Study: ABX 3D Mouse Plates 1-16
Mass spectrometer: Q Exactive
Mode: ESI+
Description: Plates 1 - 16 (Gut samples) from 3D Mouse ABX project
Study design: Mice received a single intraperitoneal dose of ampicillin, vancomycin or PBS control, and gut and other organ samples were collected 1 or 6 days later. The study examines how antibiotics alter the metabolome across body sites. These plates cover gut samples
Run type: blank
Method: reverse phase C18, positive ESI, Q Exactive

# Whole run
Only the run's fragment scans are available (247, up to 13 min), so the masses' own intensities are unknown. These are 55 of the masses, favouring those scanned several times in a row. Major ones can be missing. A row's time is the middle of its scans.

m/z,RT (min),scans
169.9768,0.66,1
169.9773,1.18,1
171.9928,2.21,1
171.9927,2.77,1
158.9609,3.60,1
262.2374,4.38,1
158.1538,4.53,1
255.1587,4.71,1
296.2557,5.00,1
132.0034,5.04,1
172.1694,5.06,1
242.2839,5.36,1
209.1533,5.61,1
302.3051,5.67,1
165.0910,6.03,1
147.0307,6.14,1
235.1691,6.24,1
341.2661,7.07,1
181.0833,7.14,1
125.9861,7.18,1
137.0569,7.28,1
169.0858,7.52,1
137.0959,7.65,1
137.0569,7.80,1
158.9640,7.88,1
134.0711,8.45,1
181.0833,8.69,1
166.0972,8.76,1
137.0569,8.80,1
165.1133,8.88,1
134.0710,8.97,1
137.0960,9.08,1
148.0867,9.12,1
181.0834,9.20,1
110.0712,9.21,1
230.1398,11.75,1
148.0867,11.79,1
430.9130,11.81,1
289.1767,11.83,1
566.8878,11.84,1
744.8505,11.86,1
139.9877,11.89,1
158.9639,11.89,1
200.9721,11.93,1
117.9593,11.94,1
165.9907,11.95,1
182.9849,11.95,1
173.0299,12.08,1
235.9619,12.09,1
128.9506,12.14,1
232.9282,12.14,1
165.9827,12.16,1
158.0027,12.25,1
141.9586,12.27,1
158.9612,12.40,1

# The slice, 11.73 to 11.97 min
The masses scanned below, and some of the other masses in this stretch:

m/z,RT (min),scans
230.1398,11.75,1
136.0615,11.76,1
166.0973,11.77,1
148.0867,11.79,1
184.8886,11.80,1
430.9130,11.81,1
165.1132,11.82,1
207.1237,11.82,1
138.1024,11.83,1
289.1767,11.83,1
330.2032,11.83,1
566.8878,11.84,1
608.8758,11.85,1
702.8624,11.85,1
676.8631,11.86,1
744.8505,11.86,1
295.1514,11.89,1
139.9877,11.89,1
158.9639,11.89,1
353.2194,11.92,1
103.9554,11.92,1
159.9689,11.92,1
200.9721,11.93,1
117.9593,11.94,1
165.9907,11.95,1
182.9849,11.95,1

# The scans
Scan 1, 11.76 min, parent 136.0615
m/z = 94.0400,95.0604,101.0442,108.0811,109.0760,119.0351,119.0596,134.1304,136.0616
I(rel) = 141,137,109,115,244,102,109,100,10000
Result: Composition C5H6N5+; not identified further.

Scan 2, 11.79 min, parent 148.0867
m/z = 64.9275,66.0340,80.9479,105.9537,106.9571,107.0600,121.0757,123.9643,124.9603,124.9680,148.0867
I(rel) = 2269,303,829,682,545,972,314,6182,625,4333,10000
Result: Best ion formula, uncertain: C8H10N3+. Much of the strong signal is not assigned to this ion.

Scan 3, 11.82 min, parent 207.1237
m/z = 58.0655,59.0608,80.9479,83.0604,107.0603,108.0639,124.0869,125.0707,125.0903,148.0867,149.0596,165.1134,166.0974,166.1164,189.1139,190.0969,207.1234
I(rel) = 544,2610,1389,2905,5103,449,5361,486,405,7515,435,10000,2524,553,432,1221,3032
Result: Composition C10H15N4O+; not identified further.
Peak formulas, by exact mass:
- 207.1234: C10H15N4O+ precursor
- 190.0969: C10H12N3O+
- 189.1139: C10H13N4+
- 166.0974: C8H12N3O+
- 165.1134: C8H13N4+
- 148.0867: C8H10N3+
- 125.0707: C6H9N2O+
- 124.0869: C6H10N3+
- 107.0603: C6H7N2+
- 83.0604: C4H7N2+
- 59.0608: C2H7N2+
- 58.0655: C3H8N+

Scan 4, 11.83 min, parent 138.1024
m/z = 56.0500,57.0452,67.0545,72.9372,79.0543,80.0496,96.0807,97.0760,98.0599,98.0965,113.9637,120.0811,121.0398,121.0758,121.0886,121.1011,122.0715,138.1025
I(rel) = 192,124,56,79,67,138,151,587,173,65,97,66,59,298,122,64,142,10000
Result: Composition C7H12N3+; not identified further.
Peak formulas, by exact mass:
- 138.1025: C7H12N3+ precursor
- 122.0715: C6H8N3+
- 121.0758: C7H9N2+
- 98.0965: C6H12N+
- 97.0760: C5H9N2+
- 96.0807: C6H10N+
- 80.0496: C5H6N+
- 79.0543: C6H7+
- 67.0545: C5H7+
- 57.0452: C2H5N2+
- 56.0500: C3H6N+

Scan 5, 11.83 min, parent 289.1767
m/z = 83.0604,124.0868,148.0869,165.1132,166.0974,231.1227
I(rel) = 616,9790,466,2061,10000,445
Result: No formula scored well. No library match.

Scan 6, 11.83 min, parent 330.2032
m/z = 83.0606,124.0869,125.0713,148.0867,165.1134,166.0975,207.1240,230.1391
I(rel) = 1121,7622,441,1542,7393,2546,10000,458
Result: No formula scored well. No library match.

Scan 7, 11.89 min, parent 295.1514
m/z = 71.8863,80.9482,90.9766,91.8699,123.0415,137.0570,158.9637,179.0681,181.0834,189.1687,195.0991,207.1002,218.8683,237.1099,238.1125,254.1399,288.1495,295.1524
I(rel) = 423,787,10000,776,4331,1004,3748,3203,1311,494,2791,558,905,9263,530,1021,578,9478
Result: Best ion formula, uncertain: C14H24NaO5+.
Peak formulas, by exact mass:
- 295.1524: C14H24NaO5+ precursor
- 237.1099: C11H18NaO4+
- 207.1002: C10H16NaO3+
- 195.0991: C9H16NaO3+
- 181.0834: C8H14NaO3+
- 179.0681: C8H12NaO3+
- 137.0570: C6H10NaO2+
- 123.0415: C5H8NaO2+

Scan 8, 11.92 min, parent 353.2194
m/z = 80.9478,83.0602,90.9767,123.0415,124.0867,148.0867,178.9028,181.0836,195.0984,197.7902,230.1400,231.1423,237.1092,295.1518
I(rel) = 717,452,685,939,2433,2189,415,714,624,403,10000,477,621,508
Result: No formula scored well. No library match.

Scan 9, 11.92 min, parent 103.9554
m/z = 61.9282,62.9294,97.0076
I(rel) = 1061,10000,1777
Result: Reads as inorganic or metal-containing ion.

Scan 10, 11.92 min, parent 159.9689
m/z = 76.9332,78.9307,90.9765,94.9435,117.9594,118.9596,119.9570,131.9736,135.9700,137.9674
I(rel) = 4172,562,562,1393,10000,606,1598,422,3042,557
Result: Reads as inorganic or metal-containing ion.

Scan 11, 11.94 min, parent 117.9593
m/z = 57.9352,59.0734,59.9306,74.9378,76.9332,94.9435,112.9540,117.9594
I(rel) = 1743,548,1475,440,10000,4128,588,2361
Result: Reads as inorganic or metal-containing ion.

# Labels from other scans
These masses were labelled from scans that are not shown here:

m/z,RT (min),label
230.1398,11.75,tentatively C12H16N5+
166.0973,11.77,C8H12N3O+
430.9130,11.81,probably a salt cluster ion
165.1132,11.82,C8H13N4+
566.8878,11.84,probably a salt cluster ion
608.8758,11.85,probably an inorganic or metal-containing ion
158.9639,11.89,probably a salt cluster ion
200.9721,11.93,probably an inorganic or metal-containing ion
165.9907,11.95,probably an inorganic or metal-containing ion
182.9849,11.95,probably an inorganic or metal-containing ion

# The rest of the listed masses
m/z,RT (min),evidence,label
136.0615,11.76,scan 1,probably C5H6N5+
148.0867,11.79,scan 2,tentatively C8H10N3+ (the spectrum may be mixed)
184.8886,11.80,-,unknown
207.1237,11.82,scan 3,C10H15N4O+
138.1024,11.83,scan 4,C7H12N3+
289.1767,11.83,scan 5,unknown
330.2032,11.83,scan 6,unknown
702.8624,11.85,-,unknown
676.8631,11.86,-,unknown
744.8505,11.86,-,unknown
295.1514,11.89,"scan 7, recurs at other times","tentatively C14H24NaO5+ (perhaps background, or a peak's tail)"
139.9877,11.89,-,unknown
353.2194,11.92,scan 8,unknown
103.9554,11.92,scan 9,probably an inorganic or metal-containing ion
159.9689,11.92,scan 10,probably an inorganic or metal-containing ion
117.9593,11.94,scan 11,probably an inorganic or metal-containing ion